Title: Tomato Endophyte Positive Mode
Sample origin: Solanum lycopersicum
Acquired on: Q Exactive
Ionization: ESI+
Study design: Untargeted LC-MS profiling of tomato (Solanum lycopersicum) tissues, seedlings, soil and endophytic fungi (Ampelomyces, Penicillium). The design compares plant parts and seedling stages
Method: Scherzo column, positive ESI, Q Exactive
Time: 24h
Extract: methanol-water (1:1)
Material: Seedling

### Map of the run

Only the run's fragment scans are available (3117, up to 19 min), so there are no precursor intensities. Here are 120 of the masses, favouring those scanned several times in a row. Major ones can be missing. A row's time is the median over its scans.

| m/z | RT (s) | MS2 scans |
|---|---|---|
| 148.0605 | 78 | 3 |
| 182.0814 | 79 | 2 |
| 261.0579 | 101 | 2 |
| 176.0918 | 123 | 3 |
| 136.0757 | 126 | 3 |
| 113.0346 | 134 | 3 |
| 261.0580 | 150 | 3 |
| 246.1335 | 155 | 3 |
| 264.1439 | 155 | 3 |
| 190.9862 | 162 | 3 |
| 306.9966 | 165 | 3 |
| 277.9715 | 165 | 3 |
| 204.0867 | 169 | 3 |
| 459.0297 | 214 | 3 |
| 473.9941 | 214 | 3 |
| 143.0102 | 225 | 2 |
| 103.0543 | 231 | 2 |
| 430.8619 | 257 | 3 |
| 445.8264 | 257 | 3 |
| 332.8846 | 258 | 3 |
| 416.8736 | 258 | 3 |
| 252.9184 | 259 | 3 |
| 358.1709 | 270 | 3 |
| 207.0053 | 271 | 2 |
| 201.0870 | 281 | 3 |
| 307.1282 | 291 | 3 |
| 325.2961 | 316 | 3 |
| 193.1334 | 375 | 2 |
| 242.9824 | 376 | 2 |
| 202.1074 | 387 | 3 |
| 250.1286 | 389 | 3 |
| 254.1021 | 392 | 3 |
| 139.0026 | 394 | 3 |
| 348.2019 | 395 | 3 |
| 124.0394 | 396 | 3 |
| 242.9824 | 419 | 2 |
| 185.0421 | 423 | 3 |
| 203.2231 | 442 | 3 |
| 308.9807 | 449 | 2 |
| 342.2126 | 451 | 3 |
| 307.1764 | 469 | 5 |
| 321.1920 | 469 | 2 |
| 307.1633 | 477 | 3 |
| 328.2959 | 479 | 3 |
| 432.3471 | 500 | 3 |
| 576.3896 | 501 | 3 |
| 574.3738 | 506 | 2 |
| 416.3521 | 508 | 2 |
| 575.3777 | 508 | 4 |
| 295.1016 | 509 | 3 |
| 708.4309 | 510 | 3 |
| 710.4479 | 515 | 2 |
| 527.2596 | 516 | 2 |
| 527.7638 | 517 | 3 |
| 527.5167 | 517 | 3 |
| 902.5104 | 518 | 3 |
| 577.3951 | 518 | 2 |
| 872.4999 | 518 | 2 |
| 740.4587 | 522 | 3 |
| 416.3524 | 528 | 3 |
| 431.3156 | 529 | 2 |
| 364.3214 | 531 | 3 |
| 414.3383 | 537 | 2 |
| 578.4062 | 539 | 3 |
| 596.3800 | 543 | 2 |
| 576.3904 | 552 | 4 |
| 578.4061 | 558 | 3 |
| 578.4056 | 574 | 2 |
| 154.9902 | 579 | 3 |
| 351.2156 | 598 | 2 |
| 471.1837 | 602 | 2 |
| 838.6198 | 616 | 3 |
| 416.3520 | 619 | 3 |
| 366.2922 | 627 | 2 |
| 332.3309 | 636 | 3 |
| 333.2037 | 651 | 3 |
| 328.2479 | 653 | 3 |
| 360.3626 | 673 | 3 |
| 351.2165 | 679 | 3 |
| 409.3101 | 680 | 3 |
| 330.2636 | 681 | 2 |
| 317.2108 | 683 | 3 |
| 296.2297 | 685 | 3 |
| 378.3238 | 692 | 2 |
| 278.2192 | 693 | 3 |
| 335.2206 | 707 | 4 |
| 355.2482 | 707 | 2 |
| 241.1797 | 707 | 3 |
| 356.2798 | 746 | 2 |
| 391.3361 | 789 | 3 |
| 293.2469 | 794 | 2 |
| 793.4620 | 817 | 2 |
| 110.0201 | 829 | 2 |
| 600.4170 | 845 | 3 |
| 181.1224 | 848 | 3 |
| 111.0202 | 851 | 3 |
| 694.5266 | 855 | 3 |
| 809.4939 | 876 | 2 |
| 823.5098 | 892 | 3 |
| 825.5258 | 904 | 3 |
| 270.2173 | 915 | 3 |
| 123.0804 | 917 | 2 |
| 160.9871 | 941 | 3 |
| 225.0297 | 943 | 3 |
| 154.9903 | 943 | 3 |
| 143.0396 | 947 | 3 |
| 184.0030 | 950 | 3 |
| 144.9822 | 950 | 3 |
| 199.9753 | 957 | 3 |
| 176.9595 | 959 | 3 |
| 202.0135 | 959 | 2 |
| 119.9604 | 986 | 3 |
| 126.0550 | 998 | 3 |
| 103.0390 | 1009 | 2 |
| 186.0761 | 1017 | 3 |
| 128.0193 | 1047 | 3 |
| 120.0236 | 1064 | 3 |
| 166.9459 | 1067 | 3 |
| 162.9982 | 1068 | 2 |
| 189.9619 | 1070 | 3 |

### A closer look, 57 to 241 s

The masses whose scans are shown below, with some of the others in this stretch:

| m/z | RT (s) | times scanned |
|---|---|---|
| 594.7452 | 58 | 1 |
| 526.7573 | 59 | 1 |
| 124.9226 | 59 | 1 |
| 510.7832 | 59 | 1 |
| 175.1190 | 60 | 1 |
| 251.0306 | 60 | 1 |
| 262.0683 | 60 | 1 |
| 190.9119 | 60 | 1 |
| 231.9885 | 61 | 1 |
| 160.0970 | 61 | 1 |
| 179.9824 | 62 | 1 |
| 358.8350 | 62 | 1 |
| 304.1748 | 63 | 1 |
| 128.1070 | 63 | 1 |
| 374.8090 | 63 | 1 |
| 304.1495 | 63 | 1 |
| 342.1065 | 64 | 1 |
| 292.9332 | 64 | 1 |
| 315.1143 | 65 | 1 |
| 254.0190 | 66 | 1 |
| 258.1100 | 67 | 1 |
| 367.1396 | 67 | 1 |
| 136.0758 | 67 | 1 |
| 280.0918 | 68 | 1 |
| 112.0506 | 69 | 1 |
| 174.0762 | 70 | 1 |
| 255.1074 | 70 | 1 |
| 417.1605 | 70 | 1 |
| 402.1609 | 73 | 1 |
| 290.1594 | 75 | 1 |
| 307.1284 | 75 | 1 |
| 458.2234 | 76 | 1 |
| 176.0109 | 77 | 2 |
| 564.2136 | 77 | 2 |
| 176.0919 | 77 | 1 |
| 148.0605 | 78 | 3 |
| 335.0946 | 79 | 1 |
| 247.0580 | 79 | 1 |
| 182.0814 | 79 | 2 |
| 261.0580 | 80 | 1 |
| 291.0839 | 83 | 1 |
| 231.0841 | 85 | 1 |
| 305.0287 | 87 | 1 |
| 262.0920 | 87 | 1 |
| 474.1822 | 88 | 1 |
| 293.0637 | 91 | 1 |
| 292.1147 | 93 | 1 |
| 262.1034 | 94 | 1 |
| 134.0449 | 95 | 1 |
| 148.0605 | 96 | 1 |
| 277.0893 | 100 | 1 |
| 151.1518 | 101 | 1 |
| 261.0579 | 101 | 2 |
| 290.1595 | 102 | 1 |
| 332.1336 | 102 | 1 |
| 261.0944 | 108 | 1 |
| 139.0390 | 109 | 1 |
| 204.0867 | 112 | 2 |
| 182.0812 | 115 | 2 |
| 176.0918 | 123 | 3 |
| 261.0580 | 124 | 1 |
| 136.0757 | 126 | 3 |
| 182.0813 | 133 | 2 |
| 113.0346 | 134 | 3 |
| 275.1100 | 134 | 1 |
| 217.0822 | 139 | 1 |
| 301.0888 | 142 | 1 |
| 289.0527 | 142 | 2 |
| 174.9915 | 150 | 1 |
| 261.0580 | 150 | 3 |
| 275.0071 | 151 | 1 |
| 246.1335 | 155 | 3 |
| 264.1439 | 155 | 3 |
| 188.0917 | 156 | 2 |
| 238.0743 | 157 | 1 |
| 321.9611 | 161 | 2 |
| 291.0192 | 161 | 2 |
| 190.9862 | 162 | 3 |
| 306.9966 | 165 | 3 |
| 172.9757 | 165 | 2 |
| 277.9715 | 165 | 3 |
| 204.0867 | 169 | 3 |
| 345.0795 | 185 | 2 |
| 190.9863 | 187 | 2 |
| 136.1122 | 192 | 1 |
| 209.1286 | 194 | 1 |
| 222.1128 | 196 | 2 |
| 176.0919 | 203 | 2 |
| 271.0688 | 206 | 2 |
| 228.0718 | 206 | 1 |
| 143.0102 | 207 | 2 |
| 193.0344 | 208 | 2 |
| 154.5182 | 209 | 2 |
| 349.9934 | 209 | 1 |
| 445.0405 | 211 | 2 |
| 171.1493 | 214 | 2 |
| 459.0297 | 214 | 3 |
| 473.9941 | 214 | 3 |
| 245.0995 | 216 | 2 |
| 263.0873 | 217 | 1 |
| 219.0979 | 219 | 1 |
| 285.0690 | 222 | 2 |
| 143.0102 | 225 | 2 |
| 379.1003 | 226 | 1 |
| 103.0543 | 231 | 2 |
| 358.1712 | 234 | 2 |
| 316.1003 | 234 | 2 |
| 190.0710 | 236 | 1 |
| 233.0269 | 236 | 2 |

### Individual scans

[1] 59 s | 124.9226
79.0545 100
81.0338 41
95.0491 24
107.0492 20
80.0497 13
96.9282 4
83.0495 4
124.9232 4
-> Not annotated.

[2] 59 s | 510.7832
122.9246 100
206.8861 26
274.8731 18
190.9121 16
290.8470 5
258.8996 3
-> Likely inorganic or metal-containing ion. (p = 0.80)

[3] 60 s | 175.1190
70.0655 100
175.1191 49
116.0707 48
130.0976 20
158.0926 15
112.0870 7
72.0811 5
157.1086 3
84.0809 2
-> [M+H]+ of C6H14N4O2, probably Arginine, NC(N)=NCCCC(N)C(=O)O. (p = 0.84). Class: Carboxylic acids and derivatives.
Candidates for C6H14N4O2 [M+H]+, with the chance of each: Arginine, NC(N)=NCCCC(N)C(=O)O: 0.84 | other: 0.16
Assigned peaks: m/z 175.1191 precursor | m/z 158.0926 C6H12N3O2+ loss of NH3 | m/z 130.0976 C5H12N3O+ loss of CH3NO | m/z 116.0707 C5H10NO2+ (*CCCC(N)C(=O)O) | m/z 112.0870 C5H10N3+ loss of CH5NO2 | m/z 72.0811 C4H10N+ loss of C2H5N3O2 | m/z 70.0655 C4H8N+ loss of C2H7N3O2

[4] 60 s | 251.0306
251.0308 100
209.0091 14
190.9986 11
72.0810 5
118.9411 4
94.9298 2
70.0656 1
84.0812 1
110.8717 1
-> Candidate ion formulas, none certain: C11H11N2OS2+ 0.79. If right, neutral C11H10N2OS2, [M+H]+. Under C11H11N2OS2+: peaks explained: 209.0091 C10H9OS2+, 190.9986 C10H7S2+.

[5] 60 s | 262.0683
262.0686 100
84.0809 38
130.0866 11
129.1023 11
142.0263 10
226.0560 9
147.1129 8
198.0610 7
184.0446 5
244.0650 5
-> Fragments with one fitting formula: 129.1023 C6H13N2O+, 84.0809 C5H10N+. Commonly read as 84.0809 (lysine or pipecolate immonium), though other structures fit. Candidate ion formulas, none certain: C6H17NO8P+ 0.44.

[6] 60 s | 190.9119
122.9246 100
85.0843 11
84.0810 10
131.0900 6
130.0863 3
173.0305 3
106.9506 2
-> Reads as salt cluster ion (C2H2O4NaK2+). (p = 0.97)

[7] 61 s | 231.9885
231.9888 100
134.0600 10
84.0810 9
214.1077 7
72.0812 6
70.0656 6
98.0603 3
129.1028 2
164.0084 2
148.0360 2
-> No annotation.

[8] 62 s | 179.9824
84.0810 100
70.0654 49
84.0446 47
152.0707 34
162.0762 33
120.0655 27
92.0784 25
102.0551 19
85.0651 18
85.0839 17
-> No annotation.

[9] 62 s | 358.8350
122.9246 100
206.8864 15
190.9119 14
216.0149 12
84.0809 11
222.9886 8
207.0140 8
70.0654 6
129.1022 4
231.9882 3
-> Likely inorganic or metal-containing ion. (p = 0.80)

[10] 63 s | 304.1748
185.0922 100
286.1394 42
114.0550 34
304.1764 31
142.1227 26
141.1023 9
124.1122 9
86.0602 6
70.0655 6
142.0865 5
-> Mass differences fit C6H10O5 to 142.1227. Fragments with one fitting formula: 142.1227 C8H16NO+, 142.0865 C7H12NO2+, 141.1023 C7H13N2O+, 124.1122 C8H14N+, 114.0550 C5H8NO2+, 86.0602 C4H8NO+, 70.0655 C4H8N+.

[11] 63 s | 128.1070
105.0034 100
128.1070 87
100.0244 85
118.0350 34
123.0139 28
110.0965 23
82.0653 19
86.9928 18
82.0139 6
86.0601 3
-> The ion is C7H14NO+. Some main peaks are unassigned, so the spectrum may be mixed.

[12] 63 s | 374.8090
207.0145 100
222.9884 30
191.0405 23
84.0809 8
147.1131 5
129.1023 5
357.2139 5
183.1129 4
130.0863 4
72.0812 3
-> Fragments with one fitting formula: 147.1131 C6H15N2O2+, 129.1023 C6H13N2O+, 84.0809 C5H10N+.

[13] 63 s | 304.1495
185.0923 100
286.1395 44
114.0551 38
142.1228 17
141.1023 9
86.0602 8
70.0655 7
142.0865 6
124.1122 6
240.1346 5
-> [M+H]+ of C12H21N3O6, probably Nicotianamine, NC(CCNC(CCN1CCC1C(=O)O)C(=O)O)C(=O)O. (p = 0.75). Class: Carboxylic acids and derivatives.
Candidates for C12H21N3O6 [M+H]+, with the chance of each: Nicotianamine, NC(CCNC(CCN1CCC1C(=O)O)C(=O)O)C(=O)O: 0.75 | other: 0.25
Assigned peaks: m/z 286.1395 C12H20N3O5+ loss of H2O | m/z 240.1346 C11H18N3O3+ loss of CH2O2 + H2O | m/z 185.0923 C8H13N2O3+ loss of C4H9NO3 | m/z 142.1228 C8H16NO+ loss of C4H6N2O5 | m/z 142.0865 C7H12NO2+ loss of C5H10N2O4 | m/z 141.1023 C7H13N2O+ loss of C5H9NO5 | m/z 124.1122 C8H14N+ loss of C4H8N2O6 | m/z 114.0551 C5H8NO2+ (*CN1CCC1C(=O)O) | m/z 86.0602 C4H8NO+ | m/z 70.0655 C4H8N+

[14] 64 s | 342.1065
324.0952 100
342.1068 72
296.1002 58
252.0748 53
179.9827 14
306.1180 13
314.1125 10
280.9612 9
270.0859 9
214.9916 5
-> Comes out with scan 13, and together they fit one molecule, C12H21N3O6, as [M+H]+ there and [M+K]+ here. [M+K]+ of C12H21N3O6; best candidate, uncertain: Nicotianamine, NC(CCNC(CCN1CCC1C(=O)O)C(=O)O)C(=O)O. Another ion of the same compound would help confirm this. (p = 0.65).
Assigned peaks: m/z 342.1068 precursor | m/z 324.0952 C12H19KN3O5+ loss of H2O | m/z 314.1125 C11H21KN3O5+ loss of CO | m/z 296.1002 C11H19KN3O4+ loss of CH2O2 | m/z 270.0859 C9H17KN3O4+ loss of C3H4O2 | m/z 252.0748 C9H15KN3O3+ loss of C3H6O3 | m/z 179.9827 C6H5KO4+•

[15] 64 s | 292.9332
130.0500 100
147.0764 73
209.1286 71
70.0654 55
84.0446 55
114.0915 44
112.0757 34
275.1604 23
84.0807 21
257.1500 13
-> Fragments with one fitting formula: 84.0807 C5H10N+, 84.0446 C4H6NO+, 70.0654 C4H8N+. Commonly read as 84.0807 (lysine or pipecolate immonium), 84.0446 (glutamate or glutamine fragment), 70.0654 (proline immonium), though other structures fit.

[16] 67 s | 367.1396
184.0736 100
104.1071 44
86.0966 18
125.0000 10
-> The ion is C10H29N2O8P2+. Another ion of the same compound would help confirm this. (p = 0.92).
Assigned peaks: m/z 184.0736 C5H15NO4P+ loss of C5H14NO4P | m/z 125.0000 C2H6O4P+ | m/z 104.1071 C5H14NO+ | m/z 86.0966 C5H12N+

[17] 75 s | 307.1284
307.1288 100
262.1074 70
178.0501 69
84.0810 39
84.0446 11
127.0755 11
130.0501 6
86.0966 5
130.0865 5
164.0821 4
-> Tentative composition C15H19N2O5+. Another ion of the same compound would help confirm this. (p = 0.52).
Assigned peaks: m/z 307.1288 precursor | m/z 262.1074 C14H16NO4+ loss of CH3NO | m/z 178.0501 C9H8NO3+ loss of C6H11NO2 | m/z 130.0865 C6H12NO2+ loss of C9H7NO3 | m/z 130.0501 C5H8NO3+ loss of C10H11NO2 | m/z 127.0755 C7H11O2+ loss of C8H8N2O3 | m/z 86.0966 C5H12N+ | m/z 84.0810 C5H10N+ | m/z 84.0446 C4H6NO+

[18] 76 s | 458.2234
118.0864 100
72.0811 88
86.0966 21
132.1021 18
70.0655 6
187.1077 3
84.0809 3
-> Fragments with one fitting formula: 132.1021 C6H14NO2+, 118.0864 C5H12NO2+, 86.0966 C5H12N+, 72.0811 C4H10N+, 70.0655 C4H8N+. Commonly read as 86.0966 (leucine or isoleucine immonium), though other structures fit. Candidate ion formulas, none certain: C18H36NO12+ 0.86.

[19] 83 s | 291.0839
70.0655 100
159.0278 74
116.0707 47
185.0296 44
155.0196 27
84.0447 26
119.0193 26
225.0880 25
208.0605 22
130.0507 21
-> Fragments with one fitting formula: 116.0707 C5H10NO2+, 84.0447 C4H6NO+, 70.0655 C4H8N+. Commonly read as 84.0447 (glutamate or glutamine fragment), 70.0655 (proline immonium), though other structures fit.

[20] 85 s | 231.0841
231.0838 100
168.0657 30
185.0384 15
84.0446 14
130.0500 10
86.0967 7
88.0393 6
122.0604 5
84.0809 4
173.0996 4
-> Fragments with one fitting formula: 122.0604 C7H8NO+, 88.0393 C3H6NO2+, 84.0809 C5H10N+, 84.0446 C4H6NO+. Commonly read as 84.0446 (glutamate or glutamine fragment), though other structures fit.

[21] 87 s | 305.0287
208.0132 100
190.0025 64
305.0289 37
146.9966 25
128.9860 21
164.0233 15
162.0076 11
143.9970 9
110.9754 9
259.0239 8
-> Likely metal adduct ion. (p = 0.67)

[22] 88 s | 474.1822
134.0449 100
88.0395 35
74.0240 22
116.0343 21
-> Fragments with one fitting formula: 116.0343 C4H6NO3+, 88.0395 C3H6NO2+, 74.0240 C2H4NO2+.

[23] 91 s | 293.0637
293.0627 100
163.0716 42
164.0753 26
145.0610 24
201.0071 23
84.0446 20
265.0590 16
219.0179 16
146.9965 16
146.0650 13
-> Fragments with one fitting formula: 145.0610 C5H9N2O3+, 84.0446 C4H6NO+. Commonly read as 84.0446 (glutamate or glutamine fragment), though other structures fit.

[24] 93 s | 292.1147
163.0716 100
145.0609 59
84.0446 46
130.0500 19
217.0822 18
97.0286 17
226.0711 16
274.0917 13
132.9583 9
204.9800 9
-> Tentative composition C10H18N3O7+. Another ion of the same compound would help confirm this. (p = 0.84).
Assigned peaks: m/z 217.0822 C8H13N2O5+ loss of C2H5NO2 | m/z 163.0716 C5H11N2O4+ loss of C5H7NO3 | m/z 145.0609 C5H9N2O3+ loss of C5H9NO4 | m/z 130.0500 C5H8NO3+ loss of C5H10N2O4 | m/z 97.0286 C5H5O2+ loss of C5H13N3O5 | m/z 84.0446 C4H6NO+

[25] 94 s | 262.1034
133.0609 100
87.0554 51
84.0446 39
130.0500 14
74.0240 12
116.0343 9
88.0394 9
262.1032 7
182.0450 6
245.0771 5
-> [M+H]+ of C9H15N3O6, probably gamma-Glutamylasparagine, NC(=O)CC(NC(=O)CCC(N)C(=O)O)C(=O)O. (p = 0.72). Class: Carboxylic acids and derivatives.
Candidates for C9H15N3O6 [M+H]+, with the chance of each: gamma-Glutamylasparagine, NC(=O)CC(NC(=O)CCC(N)C(=O)O)C(=O)O: 0.72 | glu-asn, NC(=O)CC(NC(=O)C(N)CCC(=O)O)C(=O)O: 0.03 | other: 0.25
Assigned peaks: m/z 262.1032 precursor | m/z 245.0771 C9H13N2O6+ loss of NH3 | m/z 182.0450 C8H8NO4+ | m/z 133.0609 C4H9N2O3+ (*NC(CC(N)=O)C(=O)O) | m/z 130.0500 C5H8NO3+ (*C(=O)CCC(N)C(=O)O) | m/z 116.0343 C4H6NO3+ (*C(CC(N)=O)C(=O)O) | m/z 88.0394 C3H6NO2+ loss of C6H10N2O4 | m/z 87.0554 C3H7N2O+ loss of C6H9NO5 | m/z 84.0446 C4H6NO+ loss of C5H10N2O5 | m/z 74.0240 C2H4NO2+ loss of C7H12N2O4

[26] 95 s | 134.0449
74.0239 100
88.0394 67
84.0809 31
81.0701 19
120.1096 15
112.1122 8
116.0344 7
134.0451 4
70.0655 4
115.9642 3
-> [M+H]+ of C4H7NO4, probably Aspartic acid, NC(CC(=O)O)C(=O)O. (p = 0.85). Class: Carboxylic acids and derivatives.
Candidates for C4H7NO4 [M+H]+, with the chance of each: Aspartic acid, NC(CC(=O)O)C(=O)O: 0.85 | 2-acetyloxy-2-aminoacetic acid, CC(=O)OC(N)C(=O)O: 0.03 | other: 0.12
Assigned peaks: m/z 134.0451 precursor | m/z 116.0344 C4H6NO3+ loss of H2O | m/z 88.0394 C3H6NO2+ loss of CH2O2 | m/z 74.0239 C2H4NO2+ loss of C2H4O2

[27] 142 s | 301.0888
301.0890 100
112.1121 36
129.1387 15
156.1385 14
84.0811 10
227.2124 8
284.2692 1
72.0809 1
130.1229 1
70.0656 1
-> Fragments with one fitting formula: 84.0811 C5H10N+. Commonly read as 84.0811 (lysine or pipecolate immonium), though other structures fit.

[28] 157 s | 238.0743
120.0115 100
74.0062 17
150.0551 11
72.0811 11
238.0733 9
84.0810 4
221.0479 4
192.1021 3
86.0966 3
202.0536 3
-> Likely formula C8H15NO5S ([M+H]+, ion C8H16NO5S+). (p = 0.98). Class: Carboxylic acids and derivatives.
Candidates for C8H15NO5S [M+H]+, with the chance of each: CC(C(=O)O)C(O)CSCC(N)C(=O)O (in silico): 0.07 | CC(O)C(C)(SCC(N)C(=O)O)C(=O)O (in silico): 0.05 | other: 0.88
Assigned peaks: m/z 238.0733 precursor | m/z 221.0479 C8H13O5S+ loss of NH3 | m/z 150.0551 C8H8NO2+ | m/z 120.0115 C3H6NO2S+ loss of C5H10O3 | m/z 84.0810 C5H10N+ loss of C3H6O5S | m/z 74.0062 C2H4NS+ loss of C6H12O5 | m/z 72.0811 C4H10N+ loss of C4H6O5S

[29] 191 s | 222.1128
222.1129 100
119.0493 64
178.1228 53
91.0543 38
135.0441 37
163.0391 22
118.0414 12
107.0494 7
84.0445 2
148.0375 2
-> The ion is C12H16NO3+. (p = 1.00).
Assigned peaks: m/z 222.1129 precursor | m/z 178.1228 C11H16NO+ loss of CO2 | m/z 163.0391 C9H7O3+ loss of C3H9N | m/z 135.0441 C8H7O2+ loss of C4H9NO | m/z 119.0493 C8H7O+ loss of C4H9NO2 | m/z 118.0414 C8H6O+• | m/z 107.0494 C7H7O+ loss of C5H9NO2 | m/z 91.0543 C7H7+ loss of C5H9NO3

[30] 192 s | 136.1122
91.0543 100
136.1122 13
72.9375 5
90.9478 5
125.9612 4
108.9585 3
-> The ion is C9H14N+. (p = 1.00). Class: Benzene and substituted derivatives.
Assigned peaks: m/z 136.1122 precursor | m/z 91.0543 C7H7+ loss of C2H7N

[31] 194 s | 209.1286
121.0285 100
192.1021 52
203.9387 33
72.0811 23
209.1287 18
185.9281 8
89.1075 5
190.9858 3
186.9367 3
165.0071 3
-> The ion is C11H17N2O2+. (p = 1.00). Class: Benzene and substituted derivatives.
Assigned peaks: m/z 209.1287 precursor | m/z 192.1021 C11H14NO2+ loss of NH3 | m/z 121.0285 C7H5O2+ loss of C4H12N2 | m/z 89.1075 C4H13N2+ loss of C7H4O2 | m/z 72.0811 C4H10N+ loss of C7H7NO2

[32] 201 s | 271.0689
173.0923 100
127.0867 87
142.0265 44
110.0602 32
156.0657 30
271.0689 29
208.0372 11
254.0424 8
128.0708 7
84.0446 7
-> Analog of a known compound (O=C(O)CCC(NCCOP(=O)(O)O)C(=O)O); mass difference -0.9840, +HN -O. Ion C7H16N2O7P+, neutral C7H15N2O7P. Treat the relationship as a lead only.
Assigned peaks: m/z 271.0689 precursor | m/z 254.0424 C7H13NO7P+ loss of NH3 | m/z 173.0923 C7H13N2O3+ loss of H3PO4 | m/z 128.0708 C6H10NO2+ loss of CH6NO5P | m/z 127.0867 C6H11N2O+ loss of CH5O6P | m/z 110.0602 C6H8NO+ | m/z 84.0446 C4H6NO+ loss of C3H10NO6P

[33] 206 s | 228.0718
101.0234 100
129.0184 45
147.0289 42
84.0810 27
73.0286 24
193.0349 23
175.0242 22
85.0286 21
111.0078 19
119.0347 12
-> The ion is C6H14NO8+. (p = 1.00).
Assigned peaks: m/z 193.0349 C6H9O7+ loss of H2O + NH3 | m/z 175.0242 C6H7O6+ loss of 2 H2O + NH3 | m/z 147.0289 C5H7O5+ | m/z 129.0184 C5H5O4+ | m/z 119.0347 C4H7O4+ loss of C2H7NO4 | m/z 111.0078 C5H3O3+ | m/z 101.0234 C4H5O3+ | m/z 85.0286 C4H5O2+ | m/z 73.0286 C3H5O2+ loss of C3H9NO6

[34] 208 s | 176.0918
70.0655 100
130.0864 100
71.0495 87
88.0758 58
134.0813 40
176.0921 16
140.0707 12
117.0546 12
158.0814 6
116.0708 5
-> Likely formula C7H13NO4 ([M+H]+, ion C7H14NO4+). (p = 0.99).
Candidates for C7H13NO4 [M+H]+, with the chance of each: 5-acetamido-2-hydroxypentanoic acid, CC(=O)NCCCC(O)C(=O)O: 0.11 | 2-acetamido-5-hydroxypentanoic acid, CC(=O)NC(CCCO)C(=O)O (in silico): 0.07 | other: 0.82
Assigned peaks: m/z 176.0921 precursor | m/z 158.0814 C7H12NO3+ loss of H2O | m/z 140.0707 C7H10NO2+ loss of 2 H2O | m/z 134.0813 C5H12NO3+ loss of C2H2O | m/z 130.0864 C6H12NO2+ loss of CH2O2 | m/z 117.0546 C5H9O3+ loss of C2H5NO | m/z 116.0708 C5H10NO2+ loss of C2H4O2 | m/z 88.0758 C4H10NO+ loss of C3H4O3 | m/z 71.0495 C4H7O+ loss of C3H7NO3 | m/z 70.0655 C4H8N+ loss of C3H6O4

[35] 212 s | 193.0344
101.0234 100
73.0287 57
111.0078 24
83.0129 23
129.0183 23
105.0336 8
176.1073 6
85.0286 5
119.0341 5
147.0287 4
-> Likely formula C6H8O7 ([M+H]+, ion C6H9O7+). (p = 0.99).
Candidates for C6H8O7 [M+H]+, with the chance of each: Glucaro-1,4-lactone, O=C1OC(C(O)C(=O)O)C(O)C1O: 0.30 | 3-hydroxypropane-1,1,3-tricarboxylic acid, O=C(O)C(O)CC(C(=O)O)C(=O)O: 0.06 | Isocitric acid, O=C(O)CC(C(=O)O)C(O)C(=O)O: 0.05 | galactaro-1,5-lactone, O=C1OC(C(=O)O)C(O)C(O)C1O: 0.05 | other: 0.54
Assigned peaks: m/z 129.0183 C5H5O4+ loss of CH2O2 + H2O | m/z 119.0341 C4H7O4+ loss of C2H2O3 | m/z 111.0078 C5H3O3+ | m/z 101.0234 C4H5O3+ loss of C2H4O4 | m/z 85.0286 C4H5O2+ loss of C2H4O5 | m/z 83.0129 C4H3O2+ loss of C2H6O5 | m/z 73.0287 C3H5O2+ loss of C3H4O5

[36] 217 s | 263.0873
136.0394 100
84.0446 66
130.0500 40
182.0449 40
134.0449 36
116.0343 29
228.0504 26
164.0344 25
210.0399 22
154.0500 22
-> Likely formula C9H14N2O7 ([M+H]+, ion C9H15N2O7+). (p = 0.99). Class: Carboxylic acids and derivatives.
Candidates for C9H14N2O7 [M+H]+, with the chance of each: NC(=O)CCC(NC(=O)C(O)CC(=O)O)C(=O)O (in silico): 0.16 | NC(CCC(=O)O)C(=O)NC(CC(=O)O)C(=O)O: 0.07 | other: 0.77
Assigned peaks: m/z 228.0504 C9H10NO6+ loss of H2O + NH3 | m/z 210.0399 C9H8NO5+ loss of 2 H2O + NH3 | m/z 182.0449 C8H8NO4+ | m/z 164.0344 C8H6NO3+ | m/z 154.0500 C7H8NO3+ loss of C2H7NO4 | m/z 136.0394 C7H6NO2+ | m/z 134.0449 C4H8NO4+ loss of C5H7NO3 | m/z 130.0500 C5H8NO3+ loss of C4H7NO4 | m/z 116.0343 C4H6NO3+ loss of C5H9NO4 | m/z 84.0446 C4H6NO+ loss of C5H9NO6

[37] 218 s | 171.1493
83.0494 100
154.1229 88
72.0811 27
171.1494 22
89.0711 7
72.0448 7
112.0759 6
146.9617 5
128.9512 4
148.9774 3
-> Likely formula C9H18N2O ([M+H]+, ion C9H19N2O+). (p = 0.99).
Candidates for C9H18N2O [M+H]+, with the chance of each: N-(4-aminobutyl)-3-methylbut-2-enamide, CC(C)=CC(=O)NCCCCN: 0.36 | N-(4-aminobutyl)-2-methylbut-2-enamide, CC=C(C)C(=O)NCCCCN: 0.12 | other: 0.52
Assigned peaks: m/z 171.1494 precursor | m/z 154.1229 C9H16NO+ loss of NH3 | m/z 112.0759 C6H10NO+ loss of C3H9N | m/z 89.0711 C3H9N2O+ loss of C6H10 | m/z 83.0494 C5H7O+ loss of C4H12N2 | m/z 72.0811 C4H10N+ loss of C5H9NO | m/z 72.0448 C3H6NO+ loss of C6H13N

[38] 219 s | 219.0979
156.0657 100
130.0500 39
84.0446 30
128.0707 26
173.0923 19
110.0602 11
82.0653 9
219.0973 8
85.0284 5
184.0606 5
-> Likely formula C8H14N2O5 ([M+H]+, ion C8H15N2O5+). (p = 1.00).
Assigned peaks: m/z 219.0973 precursor | m/z 184.0606 C8H10NO4+ loss of H2O + NH3 | m/z 173.0923 C7H13N2O3+ loss of CH2O2 | m/z 156.0657 C7H10NO3+ loss of CH5NO2 | m/z 130.0500 C5H8NO3+ loss of C3H7NO2 | m/z 128.0707 C6H10NO2+ loss of C2H5NO3 | m/z 110.0602 C6H8NO+ loss of C2H7NO4 | m/z 85.0284 C4H5O2+ loss of C4H10N2O3 | m/z 84.0446 C4H6NO+ loss of C4H9NO4 | m/z 82.0653 C5H8N+ loss of C3H7NO5

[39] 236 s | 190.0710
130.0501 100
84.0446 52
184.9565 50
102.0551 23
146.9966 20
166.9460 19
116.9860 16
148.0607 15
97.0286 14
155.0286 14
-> Likely formula C7H11NO5 ([M+H]+, ion C7H12NO5+). (p = 0.99). Class: Carboxylic acids and derivatives.
Candidates for C7H11NO5 [M+H]+, with the chance of each: N-acetyl-dl-glutamic acid, CC(=O)NC(CCC(=O)O)C(=O)O: 0.34 | other: 0.66
Assigned peaks: m/z 148.0607 C5H10NO4+ loss of C2H2O | m/z 130.0501 C5H8NO3+ loss of C2H4O2 | m/z 102.0551 C4H8NO2+ loss of C3H4O3 | m/z 97.0286 C5H5O2+ loss of C2H7NO3 | m/z 84.0446 C4H6NO+ loss of C3H6O4

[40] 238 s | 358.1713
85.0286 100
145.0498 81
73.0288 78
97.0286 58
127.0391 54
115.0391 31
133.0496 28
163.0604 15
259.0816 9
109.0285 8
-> Likely formula C13H24O10 ([M+NH4]+, ion C13H28NO10+). (p = 1.00). Class: Organooxygen compounds.
Candidates for C13H24O10 [M+NH4]+, with the chance of each: Gaultherioside, CCOC1OC(COC2OCC(O)C(O)C2O)C(O)C(O)C1O: 0.56 | CCOC1OCC(O)C(O)C1OC1OC(CO)C(O)C(O)C1O: 0.04 | other: 0.40
Assigned peaks: m/z 259.0816 C11H15O7+ | m/z 163.0604 C6H11O5+ loss of C7H17NO5 | m/z 145.0498 C6H9O4+ | m/z 133.0496 C5H9O4+ | m/z 127.0391 C6H7O3+ | m/z 115.0391 C5H7O3+ | m/z 109.0285 C6H5O2+ | m/z 97.0286 C5H5O2+ | m/z 85.0286 C4H5O2+ | m/z 73.0288 C3H5O2+

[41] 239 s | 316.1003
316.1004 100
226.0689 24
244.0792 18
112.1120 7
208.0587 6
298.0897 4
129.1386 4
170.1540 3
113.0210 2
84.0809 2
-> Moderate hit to N-Acetylmuramic Acid, C1(N=C(C)O)C(O)OC(CO)C(O)C1OC(C)C(=O)O; C11H19NO8 as [M+Na]+. The formula is firmer than the structure. Compound class: Organic oxygen compounds / Organooxygen compounds.
Assigned peaks: m/z 316.1004 precursor | m/z 298.0897 C11H17NNaO7+ loss of H2O | m/z 244.0792 C8H15NNaO6+ loss of C3H4O2 | m/z 226.0689 C8H13NNaO5+ loss of C3H6O3 | m/z 208.0587 C8H11NNaO4+ loss of C3H8O4 | m/z 113.0210 C3H6NaO3+

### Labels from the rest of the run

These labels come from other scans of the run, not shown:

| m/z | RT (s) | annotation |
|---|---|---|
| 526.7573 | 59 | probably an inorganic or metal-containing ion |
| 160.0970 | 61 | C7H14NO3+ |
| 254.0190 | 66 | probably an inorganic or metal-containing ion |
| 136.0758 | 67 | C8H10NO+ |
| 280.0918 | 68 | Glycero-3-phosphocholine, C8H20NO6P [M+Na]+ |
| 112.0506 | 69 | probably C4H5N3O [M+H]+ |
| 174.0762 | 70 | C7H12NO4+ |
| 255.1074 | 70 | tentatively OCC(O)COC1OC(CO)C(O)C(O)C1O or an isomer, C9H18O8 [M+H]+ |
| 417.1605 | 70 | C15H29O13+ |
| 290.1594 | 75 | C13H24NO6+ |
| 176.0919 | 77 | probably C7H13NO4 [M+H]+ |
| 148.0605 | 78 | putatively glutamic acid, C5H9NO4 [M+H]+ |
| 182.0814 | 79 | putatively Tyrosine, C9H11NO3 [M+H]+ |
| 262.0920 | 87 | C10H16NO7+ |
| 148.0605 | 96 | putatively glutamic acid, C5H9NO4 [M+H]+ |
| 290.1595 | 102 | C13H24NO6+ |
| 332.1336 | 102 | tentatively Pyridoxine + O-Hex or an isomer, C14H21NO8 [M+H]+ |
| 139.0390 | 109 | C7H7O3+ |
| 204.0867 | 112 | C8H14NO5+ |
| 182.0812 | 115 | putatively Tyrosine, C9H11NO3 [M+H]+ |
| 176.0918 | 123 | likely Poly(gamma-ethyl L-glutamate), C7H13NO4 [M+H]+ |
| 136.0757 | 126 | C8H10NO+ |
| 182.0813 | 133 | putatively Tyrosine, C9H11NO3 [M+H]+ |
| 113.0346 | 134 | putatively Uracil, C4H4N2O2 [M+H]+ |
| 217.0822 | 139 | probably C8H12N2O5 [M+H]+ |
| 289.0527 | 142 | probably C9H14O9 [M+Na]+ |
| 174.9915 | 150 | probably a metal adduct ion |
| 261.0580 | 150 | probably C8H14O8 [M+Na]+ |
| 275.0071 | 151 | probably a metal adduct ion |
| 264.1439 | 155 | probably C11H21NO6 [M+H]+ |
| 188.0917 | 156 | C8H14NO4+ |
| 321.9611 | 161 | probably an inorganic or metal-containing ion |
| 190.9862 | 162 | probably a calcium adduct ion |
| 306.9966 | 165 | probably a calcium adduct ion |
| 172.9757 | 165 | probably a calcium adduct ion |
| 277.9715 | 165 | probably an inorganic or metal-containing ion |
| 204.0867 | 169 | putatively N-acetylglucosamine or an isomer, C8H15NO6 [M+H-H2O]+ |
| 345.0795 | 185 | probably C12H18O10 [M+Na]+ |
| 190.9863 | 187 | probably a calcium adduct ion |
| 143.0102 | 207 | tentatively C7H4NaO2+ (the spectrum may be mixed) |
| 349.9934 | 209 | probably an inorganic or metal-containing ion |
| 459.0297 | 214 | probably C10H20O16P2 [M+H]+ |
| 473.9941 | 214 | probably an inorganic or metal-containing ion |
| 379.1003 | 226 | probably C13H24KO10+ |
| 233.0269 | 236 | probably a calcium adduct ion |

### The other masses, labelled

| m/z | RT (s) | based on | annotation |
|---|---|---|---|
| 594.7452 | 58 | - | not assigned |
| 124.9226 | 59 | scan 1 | not assigned |
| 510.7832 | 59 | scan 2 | probably an inorganic or metal-containing ion |
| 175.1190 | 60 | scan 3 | likely Arginine, C6H14N4O2 [M+H]+ |
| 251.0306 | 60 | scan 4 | not assigned |
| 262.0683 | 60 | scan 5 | not assigned |
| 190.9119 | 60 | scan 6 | probably a salt cluster ion |
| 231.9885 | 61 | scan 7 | not assigned |
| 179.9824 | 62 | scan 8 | not assigned |
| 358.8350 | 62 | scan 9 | probably an inorganic or metal-containing ion |
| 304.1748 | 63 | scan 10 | not assigned |
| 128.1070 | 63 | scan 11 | probably C7H14NO+ (the spectrum may be mixed) |
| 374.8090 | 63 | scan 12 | not assigned |
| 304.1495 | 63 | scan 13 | likely Nicotianamine, C12H21N3O6 [M+H]+ |
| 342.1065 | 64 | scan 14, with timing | probably [M+K]+ of the molecule that gives 304.1495 (likely Nicotianamine) |
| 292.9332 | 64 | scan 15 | not assigned |
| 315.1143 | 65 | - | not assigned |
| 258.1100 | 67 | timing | probably [M+H]+ of the molecule that gives 280.0918 (Glycero-3-phosphocholine) |
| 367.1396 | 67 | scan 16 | probably C10H29N2O8P2+ |
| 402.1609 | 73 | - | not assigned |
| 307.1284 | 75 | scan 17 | tentatively C15H19N2O5+ |
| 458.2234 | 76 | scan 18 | not assigned |
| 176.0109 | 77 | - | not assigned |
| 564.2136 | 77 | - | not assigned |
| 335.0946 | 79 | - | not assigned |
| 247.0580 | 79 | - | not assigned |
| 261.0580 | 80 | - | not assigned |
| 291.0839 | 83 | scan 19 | not assigned |
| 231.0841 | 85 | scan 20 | not assigned |
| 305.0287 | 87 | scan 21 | probably a metal adduct ion |
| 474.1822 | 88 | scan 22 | not assigned |
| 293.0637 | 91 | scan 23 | not assigned |
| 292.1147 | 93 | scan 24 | tentatively C10H18N3O7+ |
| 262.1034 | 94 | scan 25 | likely gamma-Glutamylasparagine, C9H15N3O6 [M+H]+ |
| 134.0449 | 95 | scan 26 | likely Aspartic acid, C4H7NO4 [M+H]+ |
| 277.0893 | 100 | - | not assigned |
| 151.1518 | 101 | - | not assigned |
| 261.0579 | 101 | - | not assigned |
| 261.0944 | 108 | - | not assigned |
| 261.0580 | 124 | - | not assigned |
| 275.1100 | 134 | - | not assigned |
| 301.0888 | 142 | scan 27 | not assigned |
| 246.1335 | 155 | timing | probably [M+H-H2O]+ of the molecule that gives 264.1439 (C11H21NO6) |
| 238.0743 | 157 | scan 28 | probably C8H15NO5S [M+H]+ |
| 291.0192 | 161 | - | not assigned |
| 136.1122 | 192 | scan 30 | C9H14N+ |
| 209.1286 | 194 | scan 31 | C11H17N2O2+ |
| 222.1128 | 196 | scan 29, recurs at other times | C12H16NO3+ (perhaps background, or a peak's tail) |
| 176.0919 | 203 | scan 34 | probably C7H13NO4 [M+H]+ |
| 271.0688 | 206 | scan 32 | C7H16N2O7P+ |
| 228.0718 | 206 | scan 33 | C6H14NO8+ |
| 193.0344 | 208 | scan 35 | probably C6H8O7 [M+H]+ |
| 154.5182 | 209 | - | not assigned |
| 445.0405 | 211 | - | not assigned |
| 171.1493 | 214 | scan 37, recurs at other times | probably C9H18N2O [M+H]+ (perhaps background, or a peak's tail) |
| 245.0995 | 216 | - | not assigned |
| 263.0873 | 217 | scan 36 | probably C9H14N2O7 [M+H]+ |
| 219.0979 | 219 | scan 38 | probably C8H14N2O5 [M+H]+ |
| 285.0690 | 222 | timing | probably [M+Na]+ of the molecule that gives 263.0873 (C9H14N2O7) |
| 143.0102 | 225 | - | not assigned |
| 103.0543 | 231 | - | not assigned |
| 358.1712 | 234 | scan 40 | probably C13H24O10 [M+NH4]+ |
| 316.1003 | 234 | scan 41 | tentatively N-Acetylmuramic Acid or an isomer, C11H19NO8 [M+Na]+ |
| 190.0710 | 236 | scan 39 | probably C7H11NO5 [M+H]+ |

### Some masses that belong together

- At 63 s, 2 masses probably come from one molecule, likely Nicotianamine (C12H21N3O6): 304.1495 [M+H]+ and 342.1065 [M+K]+.
- At 68 s, 2 masses probably come from one molecule, Glycero-3-phosphocholine (C8H20NO6P): 280.0918 [M+Na]+ and 258.1100 [M+H]+.
- At 155 s, 2 masses probably come from one molecule, C11H21NO6: 264.1439 [M+H]+ and 246.1335 [M+H-H2O]+.
- At 217 s, 2 masses probably come from one molecule, C9H14N2O7: 263.0873 [M+H]+ and 285.0690 [M+Na]+.